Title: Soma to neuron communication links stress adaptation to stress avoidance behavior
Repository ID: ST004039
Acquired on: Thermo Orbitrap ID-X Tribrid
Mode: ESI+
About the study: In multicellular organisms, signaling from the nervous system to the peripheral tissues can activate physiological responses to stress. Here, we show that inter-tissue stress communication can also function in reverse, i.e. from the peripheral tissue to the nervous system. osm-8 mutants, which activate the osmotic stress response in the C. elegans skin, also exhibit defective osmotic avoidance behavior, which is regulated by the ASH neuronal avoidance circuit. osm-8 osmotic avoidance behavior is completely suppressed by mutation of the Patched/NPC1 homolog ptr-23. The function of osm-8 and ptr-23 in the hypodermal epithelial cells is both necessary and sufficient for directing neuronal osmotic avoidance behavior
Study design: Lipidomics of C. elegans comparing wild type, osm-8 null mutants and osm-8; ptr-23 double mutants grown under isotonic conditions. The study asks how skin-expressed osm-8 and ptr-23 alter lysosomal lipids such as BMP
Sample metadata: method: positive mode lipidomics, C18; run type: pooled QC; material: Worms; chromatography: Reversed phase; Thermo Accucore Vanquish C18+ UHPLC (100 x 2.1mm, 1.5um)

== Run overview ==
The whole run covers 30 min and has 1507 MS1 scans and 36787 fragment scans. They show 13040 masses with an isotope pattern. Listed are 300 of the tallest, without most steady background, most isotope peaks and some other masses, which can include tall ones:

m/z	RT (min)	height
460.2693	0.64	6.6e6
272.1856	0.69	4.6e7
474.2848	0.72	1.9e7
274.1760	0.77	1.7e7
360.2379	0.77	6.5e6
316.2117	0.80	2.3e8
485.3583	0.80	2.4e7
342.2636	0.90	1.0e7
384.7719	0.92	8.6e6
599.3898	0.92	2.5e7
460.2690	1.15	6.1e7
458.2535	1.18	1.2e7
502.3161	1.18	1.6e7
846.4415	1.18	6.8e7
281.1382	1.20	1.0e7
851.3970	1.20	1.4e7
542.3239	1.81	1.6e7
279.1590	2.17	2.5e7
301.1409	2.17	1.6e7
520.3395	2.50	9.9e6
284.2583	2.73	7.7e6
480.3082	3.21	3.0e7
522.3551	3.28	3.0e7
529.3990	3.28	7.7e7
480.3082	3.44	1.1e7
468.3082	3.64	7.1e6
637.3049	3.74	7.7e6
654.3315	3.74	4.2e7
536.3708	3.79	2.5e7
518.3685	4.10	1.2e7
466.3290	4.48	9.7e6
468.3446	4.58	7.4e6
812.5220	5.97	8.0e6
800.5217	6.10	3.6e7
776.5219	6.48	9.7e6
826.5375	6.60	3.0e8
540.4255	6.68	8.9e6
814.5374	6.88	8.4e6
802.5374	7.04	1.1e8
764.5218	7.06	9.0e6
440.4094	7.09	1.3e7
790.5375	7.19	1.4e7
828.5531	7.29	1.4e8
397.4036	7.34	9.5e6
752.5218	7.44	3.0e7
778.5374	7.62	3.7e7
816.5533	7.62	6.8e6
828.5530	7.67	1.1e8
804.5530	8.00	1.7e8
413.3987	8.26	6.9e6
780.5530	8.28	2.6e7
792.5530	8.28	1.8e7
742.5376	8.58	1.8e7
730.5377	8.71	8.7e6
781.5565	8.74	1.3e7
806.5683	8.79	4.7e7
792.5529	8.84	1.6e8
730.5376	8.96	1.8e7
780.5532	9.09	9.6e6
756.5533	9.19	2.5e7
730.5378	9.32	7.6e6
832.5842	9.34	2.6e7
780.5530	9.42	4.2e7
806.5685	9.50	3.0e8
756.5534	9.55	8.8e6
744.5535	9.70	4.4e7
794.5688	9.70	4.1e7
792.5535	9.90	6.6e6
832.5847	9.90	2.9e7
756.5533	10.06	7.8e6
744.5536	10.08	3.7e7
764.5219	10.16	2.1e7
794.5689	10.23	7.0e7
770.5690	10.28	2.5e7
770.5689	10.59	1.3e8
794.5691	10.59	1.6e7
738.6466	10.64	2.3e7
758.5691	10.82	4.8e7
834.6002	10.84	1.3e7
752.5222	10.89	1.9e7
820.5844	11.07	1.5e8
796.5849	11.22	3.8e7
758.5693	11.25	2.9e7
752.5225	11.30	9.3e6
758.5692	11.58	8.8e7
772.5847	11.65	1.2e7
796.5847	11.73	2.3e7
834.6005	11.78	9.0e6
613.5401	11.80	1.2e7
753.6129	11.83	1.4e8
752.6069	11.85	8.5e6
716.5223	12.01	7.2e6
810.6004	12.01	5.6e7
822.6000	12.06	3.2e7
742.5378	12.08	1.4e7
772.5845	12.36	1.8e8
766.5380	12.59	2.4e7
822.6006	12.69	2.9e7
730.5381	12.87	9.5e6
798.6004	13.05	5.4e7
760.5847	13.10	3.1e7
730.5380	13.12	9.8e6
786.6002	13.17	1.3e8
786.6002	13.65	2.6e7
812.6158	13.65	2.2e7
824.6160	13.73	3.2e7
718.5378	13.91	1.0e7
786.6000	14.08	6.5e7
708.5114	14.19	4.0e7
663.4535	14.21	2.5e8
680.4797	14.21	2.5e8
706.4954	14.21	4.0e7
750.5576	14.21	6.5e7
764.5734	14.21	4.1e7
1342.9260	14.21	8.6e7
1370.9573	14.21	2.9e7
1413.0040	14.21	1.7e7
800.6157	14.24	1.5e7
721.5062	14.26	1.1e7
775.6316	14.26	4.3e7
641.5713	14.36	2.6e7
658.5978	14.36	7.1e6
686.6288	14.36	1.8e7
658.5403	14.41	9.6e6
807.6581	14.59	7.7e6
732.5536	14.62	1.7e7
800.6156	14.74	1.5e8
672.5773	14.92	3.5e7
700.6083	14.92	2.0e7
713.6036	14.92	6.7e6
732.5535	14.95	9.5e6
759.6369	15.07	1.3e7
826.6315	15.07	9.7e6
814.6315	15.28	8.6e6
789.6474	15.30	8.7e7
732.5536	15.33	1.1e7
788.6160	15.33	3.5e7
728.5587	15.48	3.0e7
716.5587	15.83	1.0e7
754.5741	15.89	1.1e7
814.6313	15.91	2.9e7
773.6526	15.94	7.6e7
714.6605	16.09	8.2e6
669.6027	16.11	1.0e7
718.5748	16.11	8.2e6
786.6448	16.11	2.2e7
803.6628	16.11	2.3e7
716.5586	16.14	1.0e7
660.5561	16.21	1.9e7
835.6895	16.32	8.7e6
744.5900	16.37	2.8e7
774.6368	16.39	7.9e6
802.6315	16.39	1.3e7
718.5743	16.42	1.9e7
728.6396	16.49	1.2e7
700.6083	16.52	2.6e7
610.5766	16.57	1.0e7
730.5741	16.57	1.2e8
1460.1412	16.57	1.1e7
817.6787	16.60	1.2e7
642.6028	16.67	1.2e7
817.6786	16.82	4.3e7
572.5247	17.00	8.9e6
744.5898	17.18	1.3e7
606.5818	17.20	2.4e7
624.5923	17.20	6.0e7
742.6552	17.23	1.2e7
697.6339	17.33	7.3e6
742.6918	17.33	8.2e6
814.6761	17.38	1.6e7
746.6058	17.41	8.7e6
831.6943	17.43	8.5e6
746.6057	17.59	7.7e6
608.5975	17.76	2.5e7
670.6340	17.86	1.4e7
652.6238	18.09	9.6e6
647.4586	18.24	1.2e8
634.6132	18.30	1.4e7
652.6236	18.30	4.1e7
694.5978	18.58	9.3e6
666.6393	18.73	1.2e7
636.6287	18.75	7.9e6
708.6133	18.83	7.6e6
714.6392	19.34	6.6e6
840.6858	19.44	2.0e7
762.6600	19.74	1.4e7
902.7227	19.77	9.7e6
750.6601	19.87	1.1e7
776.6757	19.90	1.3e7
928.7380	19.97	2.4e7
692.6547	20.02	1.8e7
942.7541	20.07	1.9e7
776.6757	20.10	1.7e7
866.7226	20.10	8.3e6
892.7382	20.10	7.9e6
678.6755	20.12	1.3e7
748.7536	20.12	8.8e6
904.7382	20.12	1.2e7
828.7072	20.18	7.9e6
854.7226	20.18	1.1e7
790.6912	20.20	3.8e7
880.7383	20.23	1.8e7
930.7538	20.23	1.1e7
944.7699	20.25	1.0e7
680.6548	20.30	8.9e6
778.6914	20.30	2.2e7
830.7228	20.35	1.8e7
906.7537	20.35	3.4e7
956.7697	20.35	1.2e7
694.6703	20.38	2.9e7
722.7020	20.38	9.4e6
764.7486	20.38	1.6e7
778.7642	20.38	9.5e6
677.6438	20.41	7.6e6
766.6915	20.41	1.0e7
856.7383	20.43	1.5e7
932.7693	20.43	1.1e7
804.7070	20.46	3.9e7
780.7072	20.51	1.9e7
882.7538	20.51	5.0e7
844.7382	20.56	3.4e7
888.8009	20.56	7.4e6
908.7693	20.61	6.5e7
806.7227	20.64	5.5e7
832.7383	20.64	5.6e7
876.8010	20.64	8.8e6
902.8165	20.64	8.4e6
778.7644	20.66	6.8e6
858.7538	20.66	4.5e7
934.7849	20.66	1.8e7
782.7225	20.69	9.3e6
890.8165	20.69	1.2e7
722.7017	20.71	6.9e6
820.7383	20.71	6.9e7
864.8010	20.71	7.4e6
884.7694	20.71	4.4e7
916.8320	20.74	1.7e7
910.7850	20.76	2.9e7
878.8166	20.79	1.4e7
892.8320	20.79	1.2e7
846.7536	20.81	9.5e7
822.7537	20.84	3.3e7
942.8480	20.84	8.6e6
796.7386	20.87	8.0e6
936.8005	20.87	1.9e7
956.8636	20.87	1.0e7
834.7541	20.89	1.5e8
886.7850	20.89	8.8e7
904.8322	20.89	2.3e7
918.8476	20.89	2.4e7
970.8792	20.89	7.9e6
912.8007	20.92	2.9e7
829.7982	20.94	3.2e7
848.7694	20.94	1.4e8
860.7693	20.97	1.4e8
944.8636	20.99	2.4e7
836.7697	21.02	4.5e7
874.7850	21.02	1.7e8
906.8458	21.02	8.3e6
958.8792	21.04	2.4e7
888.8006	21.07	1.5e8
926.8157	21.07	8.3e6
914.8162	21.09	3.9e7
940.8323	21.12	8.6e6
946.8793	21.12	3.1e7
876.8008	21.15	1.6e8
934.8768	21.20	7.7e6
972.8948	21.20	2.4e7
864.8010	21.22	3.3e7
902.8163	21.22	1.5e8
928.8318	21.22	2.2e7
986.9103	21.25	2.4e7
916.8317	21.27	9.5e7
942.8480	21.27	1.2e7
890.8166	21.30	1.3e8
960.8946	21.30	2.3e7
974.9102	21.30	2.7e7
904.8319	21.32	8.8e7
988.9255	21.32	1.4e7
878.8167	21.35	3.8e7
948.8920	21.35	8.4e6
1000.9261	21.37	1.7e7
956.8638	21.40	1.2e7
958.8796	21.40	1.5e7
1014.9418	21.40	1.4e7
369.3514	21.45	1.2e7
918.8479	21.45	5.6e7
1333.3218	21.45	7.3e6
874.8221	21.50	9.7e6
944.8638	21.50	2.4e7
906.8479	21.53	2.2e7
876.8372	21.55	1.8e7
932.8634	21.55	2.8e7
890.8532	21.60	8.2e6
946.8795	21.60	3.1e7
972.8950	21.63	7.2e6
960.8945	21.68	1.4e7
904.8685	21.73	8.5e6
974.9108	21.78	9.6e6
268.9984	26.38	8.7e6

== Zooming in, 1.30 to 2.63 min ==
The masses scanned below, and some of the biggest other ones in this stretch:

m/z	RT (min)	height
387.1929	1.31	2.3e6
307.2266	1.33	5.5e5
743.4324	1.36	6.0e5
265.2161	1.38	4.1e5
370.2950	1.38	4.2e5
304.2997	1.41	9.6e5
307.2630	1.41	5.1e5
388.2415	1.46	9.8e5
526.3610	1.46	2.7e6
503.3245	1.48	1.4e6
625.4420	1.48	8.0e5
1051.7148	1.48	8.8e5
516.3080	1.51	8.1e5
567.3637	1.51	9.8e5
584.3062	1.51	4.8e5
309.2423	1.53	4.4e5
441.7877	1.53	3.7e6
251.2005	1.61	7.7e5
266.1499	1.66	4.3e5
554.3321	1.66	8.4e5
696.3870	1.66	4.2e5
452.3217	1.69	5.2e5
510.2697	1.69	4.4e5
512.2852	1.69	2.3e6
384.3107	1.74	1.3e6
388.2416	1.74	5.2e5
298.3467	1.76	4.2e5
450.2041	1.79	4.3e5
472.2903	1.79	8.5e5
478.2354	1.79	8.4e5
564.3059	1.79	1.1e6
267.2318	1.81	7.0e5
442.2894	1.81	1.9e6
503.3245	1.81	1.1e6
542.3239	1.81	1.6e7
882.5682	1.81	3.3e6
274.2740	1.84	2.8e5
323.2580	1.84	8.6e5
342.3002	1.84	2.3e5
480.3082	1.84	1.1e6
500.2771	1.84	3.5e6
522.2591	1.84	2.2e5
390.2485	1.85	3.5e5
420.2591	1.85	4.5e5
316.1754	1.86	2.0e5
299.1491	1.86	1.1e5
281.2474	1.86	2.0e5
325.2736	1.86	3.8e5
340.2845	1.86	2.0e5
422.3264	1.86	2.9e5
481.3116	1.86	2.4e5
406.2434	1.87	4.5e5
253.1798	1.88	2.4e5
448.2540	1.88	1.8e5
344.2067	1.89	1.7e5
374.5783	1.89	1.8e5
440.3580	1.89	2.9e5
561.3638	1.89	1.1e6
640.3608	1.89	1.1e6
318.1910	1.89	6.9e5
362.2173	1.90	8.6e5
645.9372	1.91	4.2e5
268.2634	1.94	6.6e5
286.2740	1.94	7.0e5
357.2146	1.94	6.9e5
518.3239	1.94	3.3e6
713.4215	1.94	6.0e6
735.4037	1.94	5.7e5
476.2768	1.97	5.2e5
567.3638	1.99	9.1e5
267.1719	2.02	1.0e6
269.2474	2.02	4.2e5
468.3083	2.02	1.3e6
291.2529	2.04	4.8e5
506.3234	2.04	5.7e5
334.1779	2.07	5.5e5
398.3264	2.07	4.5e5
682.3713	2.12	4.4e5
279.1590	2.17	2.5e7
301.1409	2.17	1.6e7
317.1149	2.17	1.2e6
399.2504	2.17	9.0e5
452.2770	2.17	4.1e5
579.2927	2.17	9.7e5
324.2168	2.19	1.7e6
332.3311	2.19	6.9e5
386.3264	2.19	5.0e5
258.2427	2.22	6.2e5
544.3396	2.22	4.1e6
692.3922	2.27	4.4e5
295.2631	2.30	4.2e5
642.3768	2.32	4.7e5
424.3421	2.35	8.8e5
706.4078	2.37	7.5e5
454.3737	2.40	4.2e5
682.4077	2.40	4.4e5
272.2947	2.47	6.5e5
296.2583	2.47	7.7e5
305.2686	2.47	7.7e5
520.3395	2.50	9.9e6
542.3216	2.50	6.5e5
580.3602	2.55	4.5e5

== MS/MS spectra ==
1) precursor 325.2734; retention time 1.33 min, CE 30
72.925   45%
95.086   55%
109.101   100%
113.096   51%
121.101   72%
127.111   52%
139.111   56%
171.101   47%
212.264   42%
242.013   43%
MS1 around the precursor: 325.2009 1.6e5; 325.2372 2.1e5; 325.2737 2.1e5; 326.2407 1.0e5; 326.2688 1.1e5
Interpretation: Ion formula C20H37O3+; adduct and structure open. This scan alone may not settle the call. (p = 0.95) The spectrum may be mixed.
Peak assignments:
171.101 C9H15O3+ (C11H22 lost)
139.111 C9H15O+ (C11H22O2 lost)
127.111 C8H15O+ (C12H22O2 lost)
121.101 C9H13+
113.096 C7H13O+
109.101 C8H13+
95.086 C7H11+

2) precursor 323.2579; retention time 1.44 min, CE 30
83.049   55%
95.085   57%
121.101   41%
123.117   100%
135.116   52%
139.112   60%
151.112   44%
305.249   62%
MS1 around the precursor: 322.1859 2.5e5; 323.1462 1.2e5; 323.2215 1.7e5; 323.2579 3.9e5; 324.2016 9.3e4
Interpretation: Ion formula C20H35O3+; adduct and structure open. (p = 0.99).
Peak assignments:
151.112 C10H15O+ (C10H20O2 lost)
139.112 C9H15O+ (C11H20O2 lost)
135.116 C10H15+ (C10H20O3 lost)
123.117 C9H15+
121.101 C9H13+
95.085 C7H11+
83.049 C5H7O+
Structure candidates for C20H34O3 [M+H]+, most likely first:
0.28 CCCc1oc(CCCCCCCCCCC(=O)O)c(C)c1C
0.72 not listed

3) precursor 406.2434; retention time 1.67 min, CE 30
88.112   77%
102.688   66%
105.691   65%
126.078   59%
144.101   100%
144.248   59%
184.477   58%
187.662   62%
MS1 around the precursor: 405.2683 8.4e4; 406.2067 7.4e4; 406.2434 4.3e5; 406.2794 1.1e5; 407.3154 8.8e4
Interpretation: Best ion formula, uncertain: C19H36NO8+. This scan alone may not settle the call. Much of the strong signal is not assigned to this ion.

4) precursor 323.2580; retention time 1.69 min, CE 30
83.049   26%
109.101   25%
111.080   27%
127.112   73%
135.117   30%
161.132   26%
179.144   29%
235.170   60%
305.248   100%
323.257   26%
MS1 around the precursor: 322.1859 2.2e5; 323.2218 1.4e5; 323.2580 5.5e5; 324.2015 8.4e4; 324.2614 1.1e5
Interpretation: Ion formula C20H35O3+; adduct and structure open. (p = 1.00).
Peak assignments:
323.257 C20H35O3+ (precursor)
305.248 C20H33O2+ (H2O lost)
235.170 C15H23O2+ (C5H12O lost)
161.132 C12H17+ (C8H18O3 lost)
135.117 C10H15+ (C10H20O3 lost)
127.112 C8H15O+ (C12H20O2 lost)
111.080 C7H11O+
109.101 C8H13+
83.049 C5H7O+

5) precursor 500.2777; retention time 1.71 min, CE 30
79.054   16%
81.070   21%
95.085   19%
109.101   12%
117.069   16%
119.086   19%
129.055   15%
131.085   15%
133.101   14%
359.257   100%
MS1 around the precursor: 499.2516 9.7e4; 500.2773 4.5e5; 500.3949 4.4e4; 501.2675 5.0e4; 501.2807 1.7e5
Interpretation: [M+H]+ of LPE 20:5, C25H42NO7P (rule-based lipid annotation).
Peak assignments:
359.257 C23H35O3+ (C2H8NO4P lost)
133.101 C10H13+
131.085 C10H11+
129.055 C6H9O3+
119.086 C9H11+
117.069 C9H9+
109.101 C8H13+
95.085 C7H11+
81.070 C6H9+
79.054 C6H7+

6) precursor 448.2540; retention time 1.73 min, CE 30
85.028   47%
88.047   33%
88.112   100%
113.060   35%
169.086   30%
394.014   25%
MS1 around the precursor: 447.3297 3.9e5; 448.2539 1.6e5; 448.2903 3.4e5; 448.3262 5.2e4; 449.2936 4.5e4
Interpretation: Best ion formula, uncertain: C21H38NO9+. This ion alone may not settle the call. (p = 0.75) The spectrum may be mixed.
Peak assignments:
169.086 C9H13O3+
113.060 C6H9O2+
88.112 C5H14N+
85.028 C4H5O2+

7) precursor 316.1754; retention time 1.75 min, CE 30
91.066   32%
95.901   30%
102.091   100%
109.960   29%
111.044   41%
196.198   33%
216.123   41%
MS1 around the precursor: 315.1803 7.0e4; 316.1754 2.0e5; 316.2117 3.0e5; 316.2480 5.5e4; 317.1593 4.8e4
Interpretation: Ion formula C15H26NO6+; adduct and structure open. This scan alone may not settle the call. (p = 0.90) The spectrum may be mixed.
Peak assignments:
216.123 C10H18NO4+ (C5H8O2 lost)
111.044 C6H7O2+
102.091 C5H12NO+

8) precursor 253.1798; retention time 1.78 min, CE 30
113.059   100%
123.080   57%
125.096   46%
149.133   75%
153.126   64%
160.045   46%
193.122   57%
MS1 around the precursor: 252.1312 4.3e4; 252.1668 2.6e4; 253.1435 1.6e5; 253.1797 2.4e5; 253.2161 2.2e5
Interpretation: Ion formula C15H25O3+; adduct and structure open. (p = 0.93).
Peak assignments:
193.122 C12H17O2+ (C3H8O lost)
149.133 C11H17+ (C4H8O3 lost)
125.096 C8H13O+ (C7H12O2 lost)
123.080 C8H11O+ (C7H14O2 lost)
113.059 C6H9O2+ (C9H16O lost)

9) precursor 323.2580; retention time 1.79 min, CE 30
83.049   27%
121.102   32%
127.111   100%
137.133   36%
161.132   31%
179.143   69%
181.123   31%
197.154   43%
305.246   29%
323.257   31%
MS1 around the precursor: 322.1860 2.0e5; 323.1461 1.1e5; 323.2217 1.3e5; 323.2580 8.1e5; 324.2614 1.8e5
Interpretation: Ion formula C20H35O3+; adduct and structure open. (p = 1.00).
Peak assignments:
323.257 C20H35O3+ (precursor)
305.246 C20H33O2+ (H2O lost)
197.154 C12H21O2+ (C8H14O lost)
181.123 C11H17O2+ (C9H18O lost)
179.143 C12H19O+ (C8H16O2 lost)
161.132 C12H17+ (C8H18O3 lost)
137.133 C10H17+ (C10H18O3 lost)
127.111 C8H15O+ (C12H20O2 lost)
121.102 C9H13+
83.049 C5H7O+

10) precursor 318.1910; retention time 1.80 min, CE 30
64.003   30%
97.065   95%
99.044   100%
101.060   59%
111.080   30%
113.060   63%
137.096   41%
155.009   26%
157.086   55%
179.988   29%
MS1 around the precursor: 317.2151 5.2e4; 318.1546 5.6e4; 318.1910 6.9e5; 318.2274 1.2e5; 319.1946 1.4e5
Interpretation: Best ion formula, uncertain: C15H28NO6+. (p = 0.87).
Peak assignments:
157.086 C8H13O3+ (C7H15NO3 lost)
137.096 C9H13O+ (C6H15NO5 lost)
113.060 C6H9O2+
111.080 C7H11O+
101.060 C5H9O2+
99.044 C5H7O2+
97.065 C6H9O+

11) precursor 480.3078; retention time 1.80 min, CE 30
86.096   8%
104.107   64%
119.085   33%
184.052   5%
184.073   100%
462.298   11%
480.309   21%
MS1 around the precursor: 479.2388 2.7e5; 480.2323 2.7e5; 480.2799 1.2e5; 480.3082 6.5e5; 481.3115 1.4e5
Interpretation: Level 3: LPC 15:1 | C23H46NO7P | [M+H]+.
Peak assignments:
480.309 C23H47NO7P+ (precursor)
462.298 C23H45NO6P+ (H2O lost)
184.073 C5H15NO4P+
119.085 C9H11+
104.107 C5H14NO+
86.096 C5H12N+

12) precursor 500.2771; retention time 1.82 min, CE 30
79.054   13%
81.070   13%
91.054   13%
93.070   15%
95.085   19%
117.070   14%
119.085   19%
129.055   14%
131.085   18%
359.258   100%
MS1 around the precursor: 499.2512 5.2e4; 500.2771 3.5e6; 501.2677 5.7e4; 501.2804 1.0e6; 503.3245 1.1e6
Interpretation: Level 3: LPE 20:5 | C25H42NO7P | [M+H]+. The chain is known only by its carbons and double bonds.
Peak assignments:
359.258 C23H35O3+ (C2H8NO4P lost)
131.085 C10H11+
129.055 C6H9O3+
119.085 C9H11+
117.070 C9H9+
95.085 C7H11+
93.070 C7H9+
91.054 C7H7+
81.070 C6H9+
79.054 C6H7+

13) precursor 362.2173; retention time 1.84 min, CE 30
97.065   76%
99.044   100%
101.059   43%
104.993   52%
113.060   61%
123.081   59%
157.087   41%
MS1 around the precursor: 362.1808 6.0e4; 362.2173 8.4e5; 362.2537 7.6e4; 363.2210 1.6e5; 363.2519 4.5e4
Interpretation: Ion formula C17H32NO7+; adduct and structure open. (p = 0.97).
Peak assignments:
157.087 C8H13O3+
123.081 C8H11O+
113.060 C6H9O2+
101.059 C5H9O2+
99.044 C5H7O2+
97.065 C6H9O+
Structure candidates for C17H28O7 [M+NH4]+, most likely first:
0.11 [6-oxo-6-(2-prop-2-enoyloxyethoxy)hexyl] 6-hydroxyhexanoate, C=CC(=O)OCCOC(=O)CCCCCOC(=O)CCCCCO
0.04 C=CC(=O)OCCCOC(C1COC(C)(C)O1)C1COC(C)(C)O1
0.85 not listed

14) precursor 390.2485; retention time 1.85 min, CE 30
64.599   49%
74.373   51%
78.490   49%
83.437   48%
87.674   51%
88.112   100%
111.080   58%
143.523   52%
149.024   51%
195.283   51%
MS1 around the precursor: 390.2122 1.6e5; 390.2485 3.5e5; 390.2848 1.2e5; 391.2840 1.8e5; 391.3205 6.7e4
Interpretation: Best ion formula, uncertain: C19H36NO7+. This scan alone may not settle the call. Much of the strong signal is not assigned to this ion.

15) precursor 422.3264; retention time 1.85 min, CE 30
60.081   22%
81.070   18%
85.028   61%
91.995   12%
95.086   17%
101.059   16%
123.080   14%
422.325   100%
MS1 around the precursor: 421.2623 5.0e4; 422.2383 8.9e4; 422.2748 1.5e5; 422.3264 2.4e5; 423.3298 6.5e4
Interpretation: Ion formula C25H44NO4+; adduct and structure open. (p = 1.00). Class: Fatty Acyls.
Peak assignments:
422.325 C25H44NO4+ (precursor)
123.080 C8H11O+
101.059 C5H9O2+
95.086 C7H11+
85.028 C4H5O2+
81.070 C6H9+
60.081 C3H10N+

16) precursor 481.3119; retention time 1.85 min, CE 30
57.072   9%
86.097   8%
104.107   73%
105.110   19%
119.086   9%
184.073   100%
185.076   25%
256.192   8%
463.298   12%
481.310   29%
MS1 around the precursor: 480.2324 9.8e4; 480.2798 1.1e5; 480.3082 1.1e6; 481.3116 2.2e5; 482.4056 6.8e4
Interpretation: A weak lead: LPC 15:1, C23H46NO7P, [M+H]+. What was isolated is the M+1 isotope of that ion. (p = 0.53)

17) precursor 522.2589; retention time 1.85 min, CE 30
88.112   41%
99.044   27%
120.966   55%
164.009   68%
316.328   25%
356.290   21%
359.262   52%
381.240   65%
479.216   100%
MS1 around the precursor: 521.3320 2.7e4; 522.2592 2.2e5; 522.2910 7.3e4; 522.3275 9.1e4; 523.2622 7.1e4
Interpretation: Elutes with scan 5, and together they fit one molecule, C25H42NO7P, as [M+H]+ there and [M+Na]+ here. A weak lead: LPE 20:5, C25H42NO7P, [M+Na]+. (p = 0.51).
Peak assignments:
479.216 C23H37NaO7P+ (C2H5N lost)
164.009 C2H8NNaO4P+
99.044 C5H7O2+
88.112 C5H14N+

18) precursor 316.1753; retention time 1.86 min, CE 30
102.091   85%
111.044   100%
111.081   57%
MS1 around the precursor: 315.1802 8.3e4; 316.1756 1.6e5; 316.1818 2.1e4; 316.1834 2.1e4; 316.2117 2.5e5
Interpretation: Ion formula C15H26NO6+; adduct and structure open. (p = 0.91).
Peak assignments:
111.081 C7H11O+
111.044 C6H7O2+
102.091 C5H12NO+

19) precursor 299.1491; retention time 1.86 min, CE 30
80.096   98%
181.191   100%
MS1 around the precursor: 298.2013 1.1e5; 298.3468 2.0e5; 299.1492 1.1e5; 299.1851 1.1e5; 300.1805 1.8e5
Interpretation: Best ion formula, uncertain: C15H23O6+. This ion alone may not settle the call. The spectrum may be mixed.

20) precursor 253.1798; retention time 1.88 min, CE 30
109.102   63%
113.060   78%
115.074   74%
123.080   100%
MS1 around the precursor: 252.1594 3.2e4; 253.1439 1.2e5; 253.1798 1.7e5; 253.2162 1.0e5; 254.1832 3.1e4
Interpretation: Ion formula C15H25O3+; adduct and structure open. (p = 0.98).
Peak assignments:
123.080 C8H11O+ (C7H14O2 lost)
115.074 C6H11O2+ (C9H14O lost)
113.060 C6H9O2+ (C9H16O lost)
109.102 C8H13+ (C7H12O3 lost)

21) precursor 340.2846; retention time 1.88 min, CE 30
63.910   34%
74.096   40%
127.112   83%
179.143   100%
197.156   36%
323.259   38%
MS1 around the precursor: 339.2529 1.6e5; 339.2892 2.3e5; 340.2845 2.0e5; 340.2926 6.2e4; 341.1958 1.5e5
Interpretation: Ion formula C20H38NO3+; adduct and structure open. (p = 0.99).
Peak assignments:
179.143 C12H19O+ (C8H19NO2 lost)
127.112 C8H15O+

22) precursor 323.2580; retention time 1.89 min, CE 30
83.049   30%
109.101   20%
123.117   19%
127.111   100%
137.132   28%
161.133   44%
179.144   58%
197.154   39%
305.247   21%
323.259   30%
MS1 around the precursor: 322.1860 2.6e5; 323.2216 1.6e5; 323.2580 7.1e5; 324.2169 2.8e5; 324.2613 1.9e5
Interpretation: Ion formula C20H35O3+; adduct and structure open. (p = 1.00).
Peak assignments:
323.259 C20H35O3+ (precursor)
305.247 C20H33O2+ (H2O lost)
197.154 C12H21O2+ (C8H14O lost)
179.144 C12H19O+ (C8H16O2 lost)
161.133 C12H17+ (C8H18O3 lost)
137.132 C10H17+ (C10H18O3 lost)
127.111 C8H15O+ (C12H20O2 lost)
123.117 C9H15+
109.101 C8H13+
83.049 C5H7O+

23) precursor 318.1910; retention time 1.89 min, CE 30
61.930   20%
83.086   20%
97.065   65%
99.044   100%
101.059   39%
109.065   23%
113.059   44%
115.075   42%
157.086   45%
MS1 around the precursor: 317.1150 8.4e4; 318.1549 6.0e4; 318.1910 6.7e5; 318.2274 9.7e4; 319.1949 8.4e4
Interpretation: Ion C15H28NO6+, likely [M+NH4]+ of C15H24O6; structure open. (p = 0.90).
Peak assignments:
157.086 C8H13O3+ (C7H15NO3 lost)
115.075 C6H11O2+
113.059 C6H9O2+
109.065 C7H9O+
101.059 C5H9O2+
99.044 C5H7O2+
97.065 C6H9O+
83.086 C6H11+

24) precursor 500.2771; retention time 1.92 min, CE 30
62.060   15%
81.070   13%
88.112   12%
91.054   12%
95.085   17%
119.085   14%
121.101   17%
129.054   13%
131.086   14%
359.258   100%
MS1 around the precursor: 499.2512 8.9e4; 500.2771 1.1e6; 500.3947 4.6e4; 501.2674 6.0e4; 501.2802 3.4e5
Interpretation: LPE 20:5, C25H42NO7P, [M+H]+; lysophosphatidylethanolamine by its class-specific fragments.
Peak assignments:
359.258 C23H35O3+ (C2H8NO4P lost)
131.086 C10H11+
129.054 C6H9O3+
121.101 C9H13+
119.085 C9H11+
95.085 C7H11+
91.054 C7H7+
88.112 C5H14N+
81.070 C6H9+
62.060 C2H8NO+

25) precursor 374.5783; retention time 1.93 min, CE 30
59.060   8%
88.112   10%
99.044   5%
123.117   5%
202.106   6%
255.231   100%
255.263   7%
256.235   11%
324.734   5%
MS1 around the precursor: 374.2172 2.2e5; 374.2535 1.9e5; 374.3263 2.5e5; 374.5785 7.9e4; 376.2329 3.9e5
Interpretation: Small ions: 123.117 C9H15+, 99.044 C5H7O2+, 88.112 C5H14N+, 59.060 C2H7N2+. No formula scored well. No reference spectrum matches. The spectrum may be mixed.

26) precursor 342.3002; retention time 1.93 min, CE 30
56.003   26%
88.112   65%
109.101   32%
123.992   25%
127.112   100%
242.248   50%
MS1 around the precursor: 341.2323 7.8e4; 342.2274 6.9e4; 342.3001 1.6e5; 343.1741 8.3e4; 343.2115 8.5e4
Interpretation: Ion formula C20H40NO3+; adduct and structure open. (p = 0.92).
Peak assignments:
242.248 C15H32NO+ (C5H8O2 lost)
127.112 C8H15O+
109.101 C8H13+
88.112 C5H14N+

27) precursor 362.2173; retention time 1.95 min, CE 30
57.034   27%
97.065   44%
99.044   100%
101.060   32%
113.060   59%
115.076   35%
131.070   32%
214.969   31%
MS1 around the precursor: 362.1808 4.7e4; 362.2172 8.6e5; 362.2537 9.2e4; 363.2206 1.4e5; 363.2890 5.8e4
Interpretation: Ion formula C17H32NO7+; adduct and structure open. (p = 0.97).
Peak assignments:
131.070 C6H11O3+
115.076 C6H11O2+
113.060 C6H9O2+
101.060 C5H9O2+
99.044 C5H7O2+
97.065 C6H9O+
57.034 C3H5O+

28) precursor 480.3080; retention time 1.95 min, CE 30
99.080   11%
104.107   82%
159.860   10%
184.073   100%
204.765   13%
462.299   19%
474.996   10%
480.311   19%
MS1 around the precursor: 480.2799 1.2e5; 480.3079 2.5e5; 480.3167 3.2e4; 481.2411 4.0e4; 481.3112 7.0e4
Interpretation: [M+H]+ of LPC 15:1, C23H46NO7P (rule-based lipid annotation).
Peak assignments:
480.311 C23H47NO7P+ (precursor)
184.073 C5H15NO4P+
104.107 C5H14NO+
99.080 C6H11O+

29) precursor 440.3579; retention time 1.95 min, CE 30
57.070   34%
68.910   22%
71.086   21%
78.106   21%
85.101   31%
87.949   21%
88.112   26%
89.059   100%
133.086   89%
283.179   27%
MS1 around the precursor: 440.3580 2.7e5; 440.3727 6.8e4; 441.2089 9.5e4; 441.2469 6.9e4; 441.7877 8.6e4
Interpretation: Best ion formula, uncertain: C22H50NO7+. (p = 0.68).
Peak assignments:
133.086 C6H13O3+
89.059 C4H9O2+
85.101 C6H13+
71.086 C5H11+
57.070 C4H9+

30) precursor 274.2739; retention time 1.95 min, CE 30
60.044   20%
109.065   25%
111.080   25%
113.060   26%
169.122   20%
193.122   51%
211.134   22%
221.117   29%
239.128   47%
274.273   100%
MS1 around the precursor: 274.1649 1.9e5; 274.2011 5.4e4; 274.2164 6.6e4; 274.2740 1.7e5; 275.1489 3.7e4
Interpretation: Best ion formula, uncertain: C16H36NO2+. Much of the strong signal is not assigned to this ion. The spectrum may be mixed.

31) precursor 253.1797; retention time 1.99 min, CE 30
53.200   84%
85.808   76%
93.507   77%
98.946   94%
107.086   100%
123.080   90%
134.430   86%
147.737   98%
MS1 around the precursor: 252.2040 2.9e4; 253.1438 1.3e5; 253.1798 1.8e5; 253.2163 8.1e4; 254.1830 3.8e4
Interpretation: Ion formula C15H25O3+; adduct and structure open. Much of the strong signal is not assigned to this ion. The spectrum may be mixed.

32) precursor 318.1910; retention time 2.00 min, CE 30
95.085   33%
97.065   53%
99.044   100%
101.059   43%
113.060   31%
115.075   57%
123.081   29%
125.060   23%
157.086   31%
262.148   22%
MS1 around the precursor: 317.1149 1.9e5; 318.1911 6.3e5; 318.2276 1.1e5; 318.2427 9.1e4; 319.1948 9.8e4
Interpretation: Ion C15H28NO6+, likely [M+NH4]+ of C15H24O6; structure open. (p = 0.86).
Peak assignments:
157.086 C8H13O3+ (C7H15NO3 lost)
125.060 C7H9O2+ (C8H19NO4 lost)
123.081 C8H11O+ (C7H17NO5 lost)
115.075 C6H11O2+
113.060 C6H9O2+
101.059 C5H9O2+
99.044 C5H7O2+
97.065 C6H9O+
95.085 C7H11+

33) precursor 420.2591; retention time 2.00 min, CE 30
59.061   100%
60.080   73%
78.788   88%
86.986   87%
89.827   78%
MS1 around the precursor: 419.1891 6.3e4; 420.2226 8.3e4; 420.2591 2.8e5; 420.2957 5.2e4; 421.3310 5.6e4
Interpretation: Best ion formula, uncertain: C20H38NO8+. This scan alone may not settle the call. Much of the strong signal is not assigned to this ion.

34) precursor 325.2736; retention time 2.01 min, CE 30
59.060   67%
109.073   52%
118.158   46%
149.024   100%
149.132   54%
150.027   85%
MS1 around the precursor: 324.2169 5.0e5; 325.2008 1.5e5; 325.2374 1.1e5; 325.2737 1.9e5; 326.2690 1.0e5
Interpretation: Best ion formula, uncertain: C20H37O3+. This scan alone may not settle the call. Much of the strong signal is not assigned to this ion. The spectrum may be mixed.

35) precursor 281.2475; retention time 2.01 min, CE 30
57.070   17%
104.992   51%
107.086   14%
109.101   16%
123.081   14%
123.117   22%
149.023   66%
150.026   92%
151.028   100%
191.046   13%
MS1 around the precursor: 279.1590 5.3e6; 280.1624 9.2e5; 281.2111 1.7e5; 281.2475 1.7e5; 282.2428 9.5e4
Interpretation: Best ion formula, uncertain: C18H33O2+. This scan alone may not settle the call. Much of the strong signal is not assigned to this ion. The spectrum may be mixed.

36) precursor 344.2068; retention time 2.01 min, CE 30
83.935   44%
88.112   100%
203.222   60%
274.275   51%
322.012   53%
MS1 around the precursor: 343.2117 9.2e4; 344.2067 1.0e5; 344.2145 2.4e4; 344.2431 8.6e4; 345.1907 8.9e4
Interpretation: Best ion formula, uncertain: C17H30NO6+. This ion alone may not settle the call. Much of the strong signal is not assigned to this ion. The spectrum may be mixed.

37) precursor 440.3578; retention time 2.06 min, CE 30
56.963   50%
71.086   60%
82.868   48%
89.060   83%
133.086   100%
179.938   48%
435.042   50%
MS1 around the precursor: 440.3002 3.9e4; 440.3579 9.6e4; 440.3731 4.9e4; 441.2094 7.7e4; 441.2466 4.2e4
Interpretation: Best ion formula, uncertain: C22H50NO7+. (p = 0.52) The spectrum may be mixed.
Peak assignments:
133.086 C6H13O3+
89.060 C4H9O2+
71.086 C5H11+
Structure candidates for C22H46O7 [M+NH4]+, most likely first:
0.22 CCCCCCCCCCOCCOCCOCCOCCOCCOCCO
0.78 not listed

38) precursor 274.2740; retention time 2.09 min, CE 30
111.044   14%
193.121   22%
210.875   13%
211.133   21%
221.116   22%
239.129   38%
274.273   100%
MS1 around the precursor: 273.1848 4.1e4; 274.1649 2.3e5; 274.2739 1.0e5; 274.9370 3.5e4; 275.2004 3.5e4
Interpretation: Best ion formula, uncertain: C16H36NO2+. Much of the strong signal is not assigned to this ion. The spectrum may be mixed.

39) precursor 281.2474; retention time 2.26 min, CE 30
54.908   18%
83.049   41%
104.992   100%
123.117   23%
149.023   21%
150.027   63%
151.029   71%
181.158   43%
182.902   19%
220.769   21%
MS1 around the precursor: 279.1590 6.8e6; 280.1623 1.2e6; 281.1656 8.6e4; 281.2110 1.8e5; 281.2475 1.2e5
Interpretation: Best ion formula, uncertain: C18H33O2+. This scan alone may not settle the call. Much of the strong signal is not assigned to this ion. The spectrum may be mixed.

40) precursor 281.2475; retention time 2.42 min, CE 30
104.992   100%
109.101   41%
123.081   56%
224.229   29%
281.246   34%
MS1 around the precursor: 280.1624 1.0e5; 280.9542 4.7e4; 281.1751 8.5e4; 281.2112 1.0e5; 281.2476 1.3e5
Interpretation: Best ion formula, uncertain: C18H33O2+. This scan alone may not settle the call. The spectrum may be mixed.

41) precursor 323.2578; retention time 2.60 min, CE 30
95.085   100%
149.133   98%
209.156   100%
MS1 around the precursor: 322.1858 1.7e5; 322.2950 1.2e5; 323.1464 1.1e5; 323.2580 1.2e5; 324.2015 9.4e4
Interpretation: Ion formula C20H35O3+; adduct and structure open. (p = 0.94).
Peak assignments:
149.133 C11H17+ (C9H18O3 lost)
95.085 C7H11+
Structure candidates for C20H34O3 [M+H]+, most likely first:
0.09 Cyclooctatin, CC(C)C1CCC2(C)CC3C(CO)CC(O)C3C(C)(O)CC=C12
0.04 CC1=CCC2(C)CCC(O)(C(C)C)C2CC(O)C2(C)OC2CC1
0.87 not listed

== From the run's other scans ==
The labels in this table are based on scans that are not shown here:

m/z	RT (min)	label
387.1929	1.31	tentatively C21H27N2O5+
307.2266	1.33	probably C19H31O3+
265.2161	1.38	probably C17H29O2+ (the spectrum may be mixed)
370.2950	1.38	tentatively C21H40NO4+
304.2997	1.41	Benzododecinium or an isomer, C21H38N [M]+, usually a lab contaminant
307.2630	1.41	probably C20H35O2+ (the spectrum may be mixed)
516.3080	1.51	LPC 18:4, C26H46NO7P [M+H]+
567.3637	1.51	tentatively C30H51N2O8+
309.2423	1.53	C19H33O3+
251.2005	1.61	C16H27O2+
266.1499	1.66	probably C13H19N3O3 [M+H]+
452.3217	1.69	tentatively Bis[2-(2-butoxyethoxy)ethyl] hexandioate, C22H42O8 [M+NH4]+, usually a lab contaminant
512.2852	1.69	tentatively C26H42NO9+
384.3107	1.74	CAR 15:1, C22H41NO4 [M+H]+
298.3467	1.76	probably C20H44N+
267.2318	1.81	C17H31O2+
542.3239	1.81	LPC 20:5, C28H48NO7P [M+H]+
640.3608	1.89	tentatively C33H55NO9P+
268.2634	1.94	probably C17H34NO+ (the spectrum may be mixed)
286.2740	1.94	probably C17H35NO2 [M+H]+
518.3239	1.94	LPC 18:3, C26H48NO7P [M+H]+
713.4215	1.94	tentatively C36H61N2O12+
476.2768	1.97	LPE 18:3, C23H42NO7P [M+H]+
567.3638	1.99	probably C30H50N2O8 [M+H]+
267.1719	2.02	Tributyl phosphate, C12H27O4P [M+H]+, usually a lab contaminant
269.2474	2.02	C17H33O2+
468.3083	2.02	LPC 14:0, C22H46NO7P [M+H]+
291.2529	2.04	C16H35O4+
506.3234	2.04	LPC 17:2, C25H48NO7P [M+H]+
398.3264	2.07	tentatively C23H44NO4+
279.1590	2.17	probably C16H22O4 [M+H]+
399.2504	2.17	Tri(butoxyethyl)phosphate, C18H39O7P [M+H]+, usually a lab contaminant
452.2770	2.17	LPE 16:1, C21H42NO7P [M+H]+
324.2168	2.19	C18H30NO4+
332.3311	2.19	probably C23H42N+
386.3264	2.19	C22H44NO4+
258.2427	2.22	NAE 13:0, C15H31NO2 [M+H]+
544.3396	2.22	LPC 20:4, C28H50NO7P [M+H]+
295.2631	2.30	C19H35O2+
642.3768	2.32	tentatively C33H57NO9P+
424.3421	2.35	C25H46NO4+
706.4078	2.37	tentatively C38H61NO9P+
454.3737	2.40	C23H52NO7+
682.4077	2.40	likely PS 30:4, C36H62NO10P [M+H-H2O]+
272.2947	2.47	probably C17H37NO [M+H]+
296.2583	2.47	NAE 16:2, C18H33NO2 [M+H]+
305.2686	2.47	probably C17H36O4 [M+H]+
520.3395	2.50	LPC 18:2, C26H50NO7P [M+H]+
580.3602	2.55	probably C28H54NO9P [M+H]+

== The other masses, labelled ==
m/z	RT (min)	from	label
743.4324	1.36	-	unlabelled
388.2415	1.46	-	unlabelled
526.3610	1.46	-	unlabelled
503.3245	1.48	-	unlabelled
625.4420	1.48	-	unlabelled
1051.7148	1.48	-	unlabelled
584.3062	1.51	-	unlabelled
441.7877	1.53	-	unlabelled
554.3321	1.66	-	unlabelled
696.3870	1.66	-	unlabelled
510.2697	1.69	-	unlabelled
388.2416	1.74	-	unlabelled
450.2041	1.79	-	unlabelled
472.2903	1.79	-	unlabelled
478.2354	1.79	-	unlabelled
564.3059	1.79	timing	probably [M+Na]+ of the molecule that gives 542.3239 (LPC 20:5)
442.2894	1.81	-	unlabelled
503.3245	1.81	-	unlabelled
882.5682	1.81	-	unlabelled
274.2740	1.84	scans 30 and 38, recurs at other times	tentatively C16H36NO2+ (the spectrum may be mixed) (perhaps background, or a peak's tail)
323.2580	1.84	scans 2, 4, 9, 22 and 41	C20H35O3+
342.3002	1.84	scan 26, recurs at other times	C20H40NO3+ (perhaps background, or a peak's tail)
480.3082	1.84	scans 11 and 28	LPC 15:1, C23H46NO7P [M+H]+
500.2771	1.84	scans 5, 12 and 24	LPE 20:5, C25H42NO7P [M+H]+
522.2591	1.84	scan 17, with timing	probably [M+Na]+ of the molecule that gives 500.2771 (LPE 20:5)
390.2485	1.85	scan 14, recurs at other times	tentatively C19H36NO7+ (the spectrum may be mixed) (perhaps background, or a peak's tail)
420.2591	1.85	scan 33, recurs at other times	tentatively C20H38NO8+ (the spectrum may be mixed) (perhaps background, or a peak's tail)
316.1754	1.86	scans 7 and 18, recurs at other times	probably C15H26NO6+ (the spectrum may be mixed) (perhaps background, or a peak's tail)
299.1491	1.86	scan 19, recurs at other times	tentatively C15H23O6+ (the spectrum may be mixed) (perhaps background, or a peak's tail)
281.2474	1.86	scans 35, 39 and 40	tentatively C18H33O2+ (the spectrum may be mixed)
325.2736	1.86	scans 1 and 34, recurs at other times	probably C20H37O3+ (the spectrum may be mixed) (perhaps background, or a peak's tail)
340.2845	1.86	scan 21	C20H38NO3+
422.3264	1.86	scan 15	C25H44NO4+
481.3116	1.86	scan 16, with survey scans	probably an isotope peak of 480.3082
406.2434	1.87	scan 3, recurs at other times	tentatively C19H36NO8+ (the spectrum may be mixed) (perhaps background, or a peak's tail)
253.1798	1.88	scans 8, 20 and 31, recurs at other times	C15H25O3+ (perhaps background, or a peak's tail)
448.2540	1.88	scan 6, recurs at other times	tentatively C21H38NO9+ (the spectrum may be mixed) (perhaps background, or a peak's tail)
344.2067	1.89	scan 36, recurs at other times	tentatively C17H30NO6+ (the spectrum may be mixed) (perhaps background, or a peak's tail)
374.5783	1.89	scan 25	unlabelled
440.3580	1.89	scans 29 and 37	tentatively C22H50NO7+
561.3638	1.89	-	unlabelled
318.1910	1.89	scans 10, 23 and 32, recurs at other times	probably C15H24O6 [M+NH4]+ (perhaps background, or a peak's tail)
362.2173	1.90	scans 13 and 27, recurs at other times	C17H32NO7+ (perhaps background, or a peak's tail)
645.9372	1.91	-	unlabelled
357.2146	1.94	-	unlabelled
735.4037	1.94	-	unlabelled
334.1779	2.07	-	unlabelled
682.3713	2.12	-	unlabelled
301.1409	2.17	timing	probably [M+Na]+ of the molecule that gives 279.1590 (C16H22O4)
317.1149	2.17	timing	probably [M+K]+ of the molecule that gives 279.1590 (C16H22O4)
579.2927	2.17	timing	probably [2M+Na]+ of the molecule that gives 279.1590 (C16H22O4)
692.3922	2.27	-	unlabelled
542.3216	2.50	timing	probably [M+Na]+ of the molecule that gives 520.3395 (LPC 18:2)

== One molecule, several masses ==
- At 1.81 min, 2 masses probably come from one molecule, LPC 20:5 (C28H48NO7P): 542.3239 [M+H]+ and 564.3059 [M+Na]+.
- At 1.84 min, 2 masses probably come from one molecule, LPE 20:5 (C25H42NO7P): 500.2771 [M+H]+ and 522.2591 [M+Na]+.
- At 2.17 min, 4 masses probably come from one molecule, C16H22O4: 279.1590 [M+H]+, 301.1409 [M+Na]+, 317.1149 [M+K]+ and 579.2927 [2M+Na]+.
- At 2.50 min, 2 masses probably come from one molecule, LPC 18:2 (C26H50NO7P): 520.3395 [M+H]+ and 542.3216 [M+Na]+.